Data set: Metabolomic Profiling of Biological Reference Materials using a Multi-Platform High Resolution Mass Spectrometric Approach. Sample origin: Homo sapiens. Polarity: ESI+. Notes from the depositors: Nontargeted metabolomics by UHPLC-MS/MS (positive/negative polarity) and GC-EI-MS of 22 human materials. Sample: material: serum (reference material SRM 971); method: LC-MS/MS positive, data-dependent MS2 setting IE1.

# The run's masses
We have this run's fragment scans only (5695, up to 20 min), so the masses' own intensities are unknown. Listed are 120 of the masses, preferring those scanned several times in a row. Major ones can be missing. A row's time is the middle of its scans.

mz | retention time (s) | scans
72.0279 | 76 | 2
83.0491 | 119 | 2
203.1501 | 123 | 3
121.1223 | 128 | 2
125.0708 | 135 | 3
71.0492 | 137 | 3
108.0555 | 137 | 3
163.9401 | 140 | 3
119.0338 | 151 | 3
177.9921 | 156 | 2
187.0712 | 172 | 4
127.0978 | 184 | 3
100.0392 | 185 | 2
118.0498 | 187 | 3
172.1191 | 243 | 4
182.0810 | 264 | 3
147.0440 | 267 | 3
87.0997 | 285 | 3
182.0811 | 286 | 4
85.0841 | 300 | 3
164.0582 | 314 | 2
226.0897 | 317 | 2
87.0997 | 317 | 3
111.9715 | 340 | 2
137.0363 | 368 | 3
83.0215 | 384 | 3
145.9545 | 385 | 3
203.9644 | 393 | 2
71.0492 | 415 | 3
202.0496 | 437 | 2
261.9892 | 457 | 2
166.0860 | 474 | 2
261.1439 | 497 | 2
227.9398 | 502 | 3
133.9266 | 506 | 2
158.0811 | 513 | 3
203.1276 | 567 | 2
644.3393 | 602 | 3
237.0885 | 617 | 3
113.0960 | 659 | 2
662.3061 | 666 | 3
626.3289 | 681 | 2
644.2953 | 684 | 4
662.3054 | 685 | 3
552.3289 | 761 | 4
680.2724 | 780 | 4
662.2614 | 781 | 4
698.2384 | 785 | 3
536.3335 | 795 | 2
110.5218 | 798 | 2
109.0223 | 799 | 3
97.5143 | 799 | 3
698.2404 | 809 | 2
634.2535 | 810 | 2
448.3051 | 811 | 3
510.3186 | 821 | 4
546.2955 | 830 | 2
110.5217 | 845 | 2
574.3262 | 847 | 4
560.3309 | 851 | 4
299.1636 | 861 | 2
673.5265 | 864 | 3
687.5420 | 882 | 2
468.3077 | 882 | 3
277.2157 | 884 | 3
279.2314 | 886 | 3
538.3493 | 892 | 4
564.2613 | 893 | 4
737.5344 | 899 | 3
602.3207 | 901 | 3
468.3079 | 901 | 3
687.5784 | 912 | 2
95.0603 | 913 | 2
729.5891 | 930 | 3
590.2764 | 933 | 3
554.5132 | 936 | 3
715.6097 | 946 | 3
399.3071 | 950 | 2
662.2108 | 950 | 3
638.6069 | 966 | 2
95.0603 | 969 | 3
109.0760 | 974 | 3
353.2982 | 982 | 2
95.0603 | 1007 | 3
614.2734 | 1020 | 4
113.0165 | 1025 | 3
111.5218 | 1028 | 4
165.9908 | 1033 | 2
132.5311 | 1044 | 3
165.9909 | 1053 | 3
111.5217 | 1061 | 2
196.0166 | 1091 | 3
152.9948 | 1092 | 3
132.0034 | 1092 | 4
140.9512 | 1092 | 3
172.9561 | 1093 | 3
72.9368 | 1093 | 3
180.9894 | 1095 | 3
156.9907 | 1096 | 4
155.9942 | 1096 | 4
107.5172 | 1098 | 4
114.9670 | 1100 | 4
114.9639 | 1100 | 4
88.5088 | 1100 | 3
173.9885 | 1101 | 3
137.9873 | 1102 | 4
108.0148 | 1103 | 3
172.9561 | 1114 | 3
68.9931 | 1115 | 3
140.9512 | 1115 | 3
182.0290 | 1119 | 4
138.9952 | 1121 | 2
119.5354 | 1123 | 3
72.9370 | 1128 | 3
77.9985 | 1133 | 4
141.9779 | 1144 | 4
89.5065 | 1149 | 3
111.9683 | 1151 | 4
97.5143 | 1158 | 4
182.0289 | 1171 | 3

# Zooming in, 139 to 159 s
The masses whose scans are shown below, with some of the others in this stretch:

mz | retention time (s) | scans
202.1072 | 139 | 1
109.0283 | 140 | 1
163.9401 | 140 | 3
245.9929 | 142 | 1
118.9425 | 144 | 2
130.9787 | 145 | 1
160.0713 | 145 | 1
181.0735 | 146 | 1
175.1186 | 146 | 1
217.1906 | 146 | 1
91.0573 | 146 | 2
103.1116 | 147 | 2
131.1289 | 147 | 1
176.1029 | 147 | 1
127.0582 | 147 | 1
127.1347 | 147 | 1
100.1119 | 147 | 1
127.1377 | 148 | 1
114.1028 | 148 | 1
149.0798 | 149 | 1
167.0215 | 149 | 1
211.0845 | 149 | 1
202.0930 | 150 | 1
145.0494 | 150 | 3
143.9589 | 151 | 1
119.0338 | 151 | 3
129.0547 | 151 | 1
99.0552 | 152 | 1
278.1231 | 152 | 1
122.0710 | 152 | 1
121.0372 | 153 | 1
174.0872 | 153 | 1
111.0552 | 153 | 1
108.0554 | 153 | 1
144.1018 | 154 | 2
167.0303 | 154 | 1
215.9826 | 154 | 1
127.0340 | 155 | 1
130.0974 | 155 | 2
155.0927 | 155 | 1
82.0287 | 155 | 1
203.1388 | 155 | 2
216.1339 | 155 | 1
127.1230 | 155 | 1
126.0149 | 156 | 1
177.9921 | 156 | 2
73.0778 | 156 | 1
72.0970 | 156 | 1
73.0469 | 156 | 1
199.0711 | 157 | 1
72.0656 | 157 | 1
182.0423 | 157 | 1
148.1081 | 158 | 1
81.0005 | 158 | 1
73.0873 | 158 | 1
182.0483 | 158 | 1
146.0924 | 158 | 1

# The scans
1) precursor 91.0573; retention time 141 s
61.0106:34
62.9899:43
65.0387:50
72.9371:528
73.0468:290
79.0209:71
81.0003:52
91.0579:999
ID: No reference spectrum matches. No confident formula. Losses from the precursor: H2O to 73.0468.

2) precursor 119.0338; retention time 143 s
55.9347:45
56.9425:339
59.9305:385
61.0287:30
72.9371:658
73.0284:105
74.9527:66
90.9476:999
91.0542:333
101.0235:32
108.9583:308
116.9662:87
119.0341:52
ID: C4H7O4+; most likely C4H6O4 as [M+H]+. No structure assigned. Much of the strong signal is not assigned to this ion.

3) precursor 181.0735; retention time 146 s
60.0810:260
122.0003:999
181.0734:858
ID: Likely 2-(chlorocarbamoyloxy)ethyl-trimethylazanium, C[N+](C)(C)CCOC(=O)NCl (C6H14ClN2O2, [M]+). (p = 0.75). Class: Organonitrogen compounds.
Structure candidates for C6H14ClN2O2 [M]+, most likely first: 2-(chlorocarbamoyloxy)ethyl-trimethylazanium, C[N+](C)(C)CCOC(=O)NCl (75%); something else (25%)
Fragment ions: 181.0734 precursor; 122.0003 C3H5ClNO2+ loss of C3H9N; 60.0810 C3H10N+ protonated trimethylamine

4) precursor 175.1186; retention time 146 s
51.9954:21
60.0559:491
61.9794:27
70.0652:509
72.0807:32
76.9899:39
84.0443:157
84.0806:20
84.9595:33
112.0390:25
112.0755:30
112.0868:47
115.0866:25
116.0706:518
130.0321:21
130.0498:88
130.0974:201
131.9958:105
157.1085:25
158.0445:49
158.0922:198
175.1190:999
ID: Level 2: Arginine | C6H14N4O2 | [M+H]+ | NC(CCCNC(=N)N)C(=O)O.
Fragment ions: 175.1190 precursor; 158.0922 C6H12N3O2+ loss of NH3; 157.1085 C6H13N4O+ loss of H2O; 130.0974 C5H12N3O+ loss of CH3NO; 116.0706 C5H10NO2+ from *CCCC(N)C(=O)O; 115.0866 C5H11N2O+ loss of CH4N2O; 112.0868 C5H10N3+ loss of CH5NO2; 72.0807 C4H10N+ loss of C2H5N3O2; 70.0652 C4H8N+ loss of C2H7N3O2

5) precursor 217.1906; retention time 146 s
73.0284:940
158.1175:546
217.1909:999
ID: Ion formula C11H25N2O2+; adduct and structure open. (p = 0.97).
Structure candidates for C11H25N2O2 [M]+, most likely first: CCC(C)C(N)C(=O)OCC[N+](C)(C)C (in silico) (7%); CC(C)CC(N)C(=O)OCC[N+](C)(C)C (in silico) (6%); something else (87%)
Fragment ions: 217.1909 precursor; 158.1175 C8H16NO2+ loss of C3H9N; 73.0284 C3H5O2+ loss of C8H20N2

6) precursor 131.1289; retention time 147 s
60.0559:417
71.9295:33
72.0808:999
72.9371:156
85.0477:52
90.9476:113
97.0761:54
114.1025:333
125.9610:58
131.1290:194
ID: [M+H]+ of C5H14N4; best candidate, uncertain: Agmatine, N=C(N)NCCCCN. (p = 0.60). Class: Organonitrogen compounds. A better scan would help confirm this.
Structure candidates for C5H14N4 [M+H]+, most likely first: Agmatine, N=C(N)NCCCCN (60%); something else (40%)
Fragment ions: 131.1290 precursor; 114.1025 C5H12N3+ loss of NH3; 72.0808 C4H10N+ loss of CH5N3

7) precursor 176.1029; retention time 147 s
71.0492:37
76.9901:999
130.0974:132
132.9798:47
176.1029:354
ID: Ion formula C6H14N3O3+; adduct and structure open. Much of the strong signal is not assigned to this ion.

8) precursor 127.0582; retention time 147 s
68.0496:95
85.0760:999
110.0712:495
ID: Ion formula probably C6H8NO2+. The selected precursor is its M+1 isotope peak.

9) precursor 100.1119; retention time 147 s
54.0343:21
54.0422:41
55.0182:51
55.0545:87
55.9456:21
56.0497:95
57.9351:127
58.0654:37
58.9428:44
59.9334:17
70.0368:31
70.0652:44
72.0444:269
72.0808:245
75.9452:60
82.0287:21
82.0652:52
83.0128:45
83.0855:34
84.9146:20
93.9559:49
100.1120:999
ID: C6H14N+; most likely C6H13N as [M+H]+. No structure assigned.

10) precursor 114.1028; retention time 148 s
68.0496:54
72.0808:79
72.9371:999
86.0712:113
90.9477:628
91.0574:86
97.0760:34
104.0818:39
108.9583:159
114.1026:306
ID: Elutes with scan 6, and together they fit one molecule, C5H14N4, as [M+H]+ there and [M+H-NH3]+ here. So this ion is probably C5H12N3+.

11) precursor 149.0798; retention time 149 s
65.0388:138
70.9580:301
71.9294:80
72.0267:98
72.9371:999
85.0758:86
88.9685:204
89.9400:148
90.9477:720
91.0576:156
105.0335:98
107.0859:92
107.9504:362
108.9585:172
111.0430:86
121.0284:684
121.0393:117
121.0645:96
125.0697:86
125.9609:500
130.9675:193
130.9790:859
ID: Ion formula C5H10N4Na+; adduct and structure open. Another ion of the same compound would help confirm this.

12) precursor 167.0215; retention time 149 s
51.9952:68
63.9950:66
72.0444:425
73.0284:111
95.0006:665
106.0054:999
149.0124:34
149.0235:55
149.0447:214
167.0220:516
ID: Ion formula probably C4H8ClN2O3+. (p = 0.66).
Structure candidates for C4H7ClN2O3 [M+H]+, most likely first: O=C(O)CCNC(=O)NCl (in silico) (12%); something else (88%)
Fragment ions: 167.0220 precursor; 106.0054 C3H5ClNO+ loss of CH3NO2; 73.0284 C3H5O2+ loss of CH3ClN2O; 72.0444 C3H6NO+ loss of CH2ClNO2; 63.9950 CH3ClN+ loss of C3H5NO3

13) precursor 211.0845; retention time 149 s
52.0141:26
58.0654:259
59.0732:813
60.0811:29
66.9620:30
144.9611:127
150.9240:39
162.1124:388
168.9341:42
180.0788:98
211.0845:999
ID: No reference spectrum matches. No confident formula. Small ions: 162.1124 C7H16NO3+, 58.0654 C3H8N+.

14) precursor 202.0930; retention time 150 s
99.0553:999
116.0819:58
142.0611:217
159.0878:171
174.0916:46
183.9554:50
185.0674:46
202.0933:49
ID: Ion formula C6H12N5O3+; adduct and structure open. (p = 0.90).
Structure candidates for C6H11N5O3 [M+H]+, most likely first: (5-amino-1-methyl-2,6-dioxo-1,3-diazinan-4-yl)urea, CN1C(=O)NC(NC(N)=O)C(N)C1=O (10%); [N-]=[N+]=CC(=O)NCC(=O)NNCCO (3%); something else (87%)
Fragment ions: 202.0933 precursor; 185.0674 C6H9N4O3+ loss of NH3; 159.0878 C5H11N4O2+ loss of HNCO; 142.0611 C5H8N3O2+ loss of CH4N2O; 116.0819 C4H10N3O+ loss of C2H2N2O2; 99.0553 C4H7N2O+ loss of C2H5N3O2

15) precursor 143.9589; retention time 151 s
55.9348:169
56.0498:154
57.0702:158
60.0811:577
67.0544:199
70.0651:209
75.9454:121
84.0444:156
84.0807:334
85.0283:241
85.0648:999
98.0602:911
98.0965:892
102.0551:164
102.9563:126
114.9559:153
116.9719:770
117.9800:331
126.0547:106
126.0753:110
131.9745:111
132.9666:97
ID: Likely inorganic or metal-containing ion. A better scan would help confirm this. (p = 0.78)

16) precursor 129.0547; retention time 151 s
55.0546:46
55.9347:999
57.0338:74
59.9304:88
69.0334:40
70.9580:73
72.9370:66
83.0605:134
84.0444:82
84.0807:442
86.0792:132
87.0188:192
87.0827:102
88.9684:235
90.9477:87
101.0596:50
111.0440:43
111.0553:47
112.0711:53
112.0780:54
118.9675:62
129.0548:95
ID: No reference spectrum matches. No confident formula. Small ions: 101.0596 C5H9O2+, 84.0444 C4H6NO+, 83.0605 C4H7N2+, 57.0338 C3H5O+.

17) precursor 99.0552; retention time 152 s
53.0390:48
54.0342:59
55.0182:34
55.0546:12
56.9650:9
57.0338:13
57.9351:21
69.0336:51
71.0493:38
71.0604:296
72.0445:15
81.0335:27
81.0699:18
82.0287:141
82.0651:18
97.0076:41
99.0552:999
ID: Ion formula C4H7N2O+; adduct and structure open. (p = 1.00).
Fragment ions: 99.0552 precursor; 82.0287 C4H4NO+ loss of NH3; 72.0445 C3H6NO+ loss of HCN; 71.0604 C3H7N2+ loss of CO; 57.0338 C3H5O+ loss of CH2N2; 55.0182 C3H3O+ loss of CH4N2; 54.0342 C3H4N+ loss of CH3NO

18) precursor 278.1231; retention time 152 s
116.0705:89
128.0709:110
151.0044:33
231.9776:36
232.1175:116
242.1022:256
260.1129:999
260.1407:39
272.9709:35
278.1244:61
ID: C11H20NO7+; most likely C11H19NO7 as [M+H]+. No structure assigned. (p = 0.98). Class: Carboxylic acids and derivatives.
Structure candidates for C11H19NO7 [M+H]+, most likely first: N-(1-Deoxy-1-fructosyl)proline, O=C(O)C1CCCN1CC1(O)OC(CO)C(O)C1O (27%); O=C(O)C1CCCN1CC1(O)OCC(O)C(O)C1O (16%); O=C(OCC1OC(O)C(O)C(O)C1O)C1CCCN1 (4%); O=CC(O)C(O)C(O)C(O)CN1CCCC1C(=O)O (in silico) (4%); something else (49%)
Fragment ions: 278.1244 precursor; 260.1129 C11H18NO6+ loss of H2O; 242.1022 C11H16NO5+ loss of 2 H2O; 232.1175 C10H18NO5+ loss of CH2O2; 128.0709 C6H10NO2+ loss of C5H10O5; 116.0705 C5H10NO2+ loss of C6H10O5

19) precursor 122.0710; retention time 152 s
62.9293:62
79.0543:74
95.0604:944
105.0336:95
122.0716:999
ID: Ion formula C6H8N3+; adduct and structure open. (p = 1.00).
Fragment ions: 122.0716 precursor; 95.0604 C5H7N2+ loss of HCN

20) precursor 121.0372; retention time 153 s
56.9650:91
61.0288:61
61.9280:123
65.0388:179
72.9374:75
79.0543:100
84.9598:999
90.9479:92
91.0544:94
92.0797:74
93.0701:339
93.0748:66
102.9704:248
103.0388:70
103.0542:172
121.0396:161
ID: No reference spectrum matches. No confident formula. Small ions: 61.0288 C2H5O2+.

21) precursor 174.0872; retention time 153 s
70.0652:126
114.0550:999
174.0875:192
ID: [M+H]+ of C6H11N3O3; best candidate, uncertain: 2-oxoarginine, N=C(N)NCCCC(=O)C(=O)O. (p = 0.69).
Structure candidates for C6H11N3O3 [M+H]+, most likely first: 2-oxoarginine, N=C(N)NCCCC(=O)C(=O)O (69%); something else (31%)
Fragment ions: 174.0875 precursor; 114.0550 C5H8NO2+ loss of CH4N2O; 70.0652 C4H8N+ loss of C2H4N2O3

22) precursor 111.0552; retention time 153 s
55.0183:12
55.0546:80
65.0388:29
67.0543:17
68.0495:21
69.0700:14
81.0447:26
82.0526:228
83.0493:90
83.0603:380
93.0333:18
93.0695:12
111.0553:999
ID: Likely Imidazole-4-acetaldehyde, O=CCc1c[nH]cn1 (C5H6N2O, [M+H]+). (p = 0.72). Class: Azoles.
Structure candidates for C5H6N2O [M+H]+, most likely first: Imidazole-4-acetaldehyde, O=CCc1c[nH]cn1 (72%); something else (28%)
Fragment ions: 111.0553 precursor; 83.0603 C4H7N2+ loss of CO; 81.0447 C4H5N2+ loss of CH2O; 68.0495 C4H6N+ loss of HNCO; 55.0546 C4H7+ loss of CN2O

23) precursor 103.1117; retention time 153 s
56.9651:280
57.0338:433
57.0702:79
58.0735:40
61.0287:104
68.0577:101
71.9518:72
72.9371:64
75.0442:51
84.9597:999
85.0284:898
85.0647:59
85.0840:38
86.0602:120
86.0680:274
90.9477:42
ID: C6H15O+; most likely C6H14O as [M+H]+. No structure assigned. Much of the strong signal is not assigned to this ion.

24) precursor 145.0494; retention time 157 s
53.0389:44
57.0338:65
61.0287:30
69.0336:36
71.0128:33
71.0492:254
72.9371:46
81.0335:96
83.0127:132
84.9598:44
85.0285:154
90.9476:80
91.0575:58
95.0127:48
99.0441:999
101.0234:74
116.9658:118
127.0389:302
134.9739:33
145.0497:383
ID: Ion formula C6H9O4+; adduct and structure open. (p = 1.00).
Fragment ions: 145.0497 precursor; 127.0389 C6H7O3+ loss of H2O; 101.0234 C4H5O3+ loss of C2H4O; 99.0441 C5H7O2+ loss of CH2O2; 95.0127 C5H3O2+; 85.0285 C4H5O2+ loss of C2H4O2; 83.0127 C4H3O2+ loss of C2H6O2; 81.0335 C5H5O+ loss of CH2O2 + H2O; 71.0492 C4H7O+ loss of C2H2O3; 57.0338 C3H5O+ loss of C3H4O3; 53.0389 C4H5+ loss of C2H4O4

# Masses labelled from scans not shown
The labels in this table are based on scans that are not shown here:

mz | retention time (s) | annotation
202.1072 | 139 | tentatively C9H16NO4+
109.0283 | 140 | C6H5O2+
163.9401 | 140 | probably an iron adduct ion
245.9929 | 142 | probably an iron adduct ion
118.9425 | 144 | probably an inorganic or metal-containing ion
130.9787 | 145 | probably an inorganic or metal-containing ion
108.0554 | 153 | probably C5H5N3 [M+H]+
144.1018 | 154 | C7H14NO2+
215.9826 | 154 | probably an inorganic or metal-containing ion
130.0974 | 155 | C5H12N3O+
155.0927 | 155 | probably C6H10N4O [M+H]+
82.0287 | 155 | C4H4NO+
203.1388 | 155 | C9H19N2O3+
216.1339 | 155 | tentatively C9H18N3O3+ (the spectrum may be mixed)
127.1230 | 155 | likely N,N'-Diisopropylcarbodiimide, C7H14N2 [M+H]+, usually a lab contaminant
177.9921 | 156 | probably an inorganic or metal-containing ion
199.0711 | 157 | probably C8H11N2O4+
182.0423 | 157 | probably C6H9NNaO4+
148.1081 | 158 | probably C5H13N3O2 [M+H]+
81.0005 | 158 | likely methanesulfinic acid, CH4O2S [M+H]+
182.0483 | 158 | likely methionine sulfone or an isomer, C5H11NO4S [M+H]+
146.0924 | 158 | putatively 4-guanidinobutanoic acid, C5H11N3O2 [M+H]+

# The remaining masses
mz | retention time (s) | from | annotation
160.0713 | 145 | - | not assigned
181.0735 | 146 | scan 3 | likely 2-(chlorocarbamoyloxy)ethyl-trimethylazanium, C6H14ClN2O2 [M]+
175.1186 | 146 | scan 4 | putatively Arginine, C6H14N4O2 [M+H]+
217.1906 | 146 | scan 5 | C11H25N2O2+
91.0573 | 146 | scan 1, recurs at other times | not assigned (perhaps background, or a peak's tail)
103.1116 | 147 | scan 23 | probably C6H14O [M+H]+ (the spectrum may be mixed)
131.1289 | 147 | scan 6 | tentatively Agmatine, C5H14N4 [M+H]+
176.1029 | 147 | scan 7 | probably C6H14N3O3+ (the spectrum may be mixed)
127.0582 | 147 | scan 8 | perhaps an isotope peak of C6H8NO2+
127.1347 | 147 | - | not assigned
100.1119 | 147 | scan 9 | probably C6H13N [M+H]+
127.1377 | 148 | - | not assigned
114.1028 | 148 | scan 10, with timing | probably [M+H-NH3]+ of the molecule that gives 131.1289 (tentatively Agmatine)
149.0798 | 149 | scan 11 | probably C5H10N4Na+
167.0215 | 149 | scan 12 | tentatively C4H8ClN2O3+
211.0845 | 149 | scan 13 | not assigned
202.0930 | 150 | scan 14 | C6H12N5O3+
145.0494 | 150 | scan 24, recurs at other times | C6H9O4+ (perhaps background, or a peak's tail)
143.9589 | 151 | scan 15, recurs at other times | probably an inorganic or metal-containing ion (perhaps background, or a peak's tail)
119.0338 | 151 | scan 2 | probably C4H6O4 [M+H]+ (the spectrum may be mixed)
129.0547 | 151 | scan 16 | not assigned
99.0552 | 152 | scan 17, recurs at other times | C4H7N2O+ (perhaps background, or a peak's tail)
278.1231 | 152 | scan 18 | probably C11H19NO7 [M+H]+
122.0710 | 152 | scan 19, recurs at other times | C6H8N3+ (perhaps background, or a peak's tail)
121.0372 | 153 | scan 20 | not assigned
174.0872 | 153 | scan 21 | tentatively 2-oxoarginine, C6H11N3O3 [M+H]+
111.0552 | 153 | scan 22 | likely Imidazole-4-acetaldehyde, C5H6N2O [M+H]+
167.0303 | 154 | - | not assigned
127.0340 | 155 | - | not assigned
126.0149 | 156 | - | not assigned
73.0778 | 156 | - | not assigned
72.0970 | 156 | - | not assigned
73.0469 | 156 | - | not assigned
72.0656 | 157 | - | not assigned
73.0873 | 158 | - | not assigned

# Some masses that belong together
- At 147 s, 2 masses probably come from one molecule, tentatively Agmatine (C5H14N4): 131.1289 [M+H]+ and 114.1028 [M+H-NH3]+.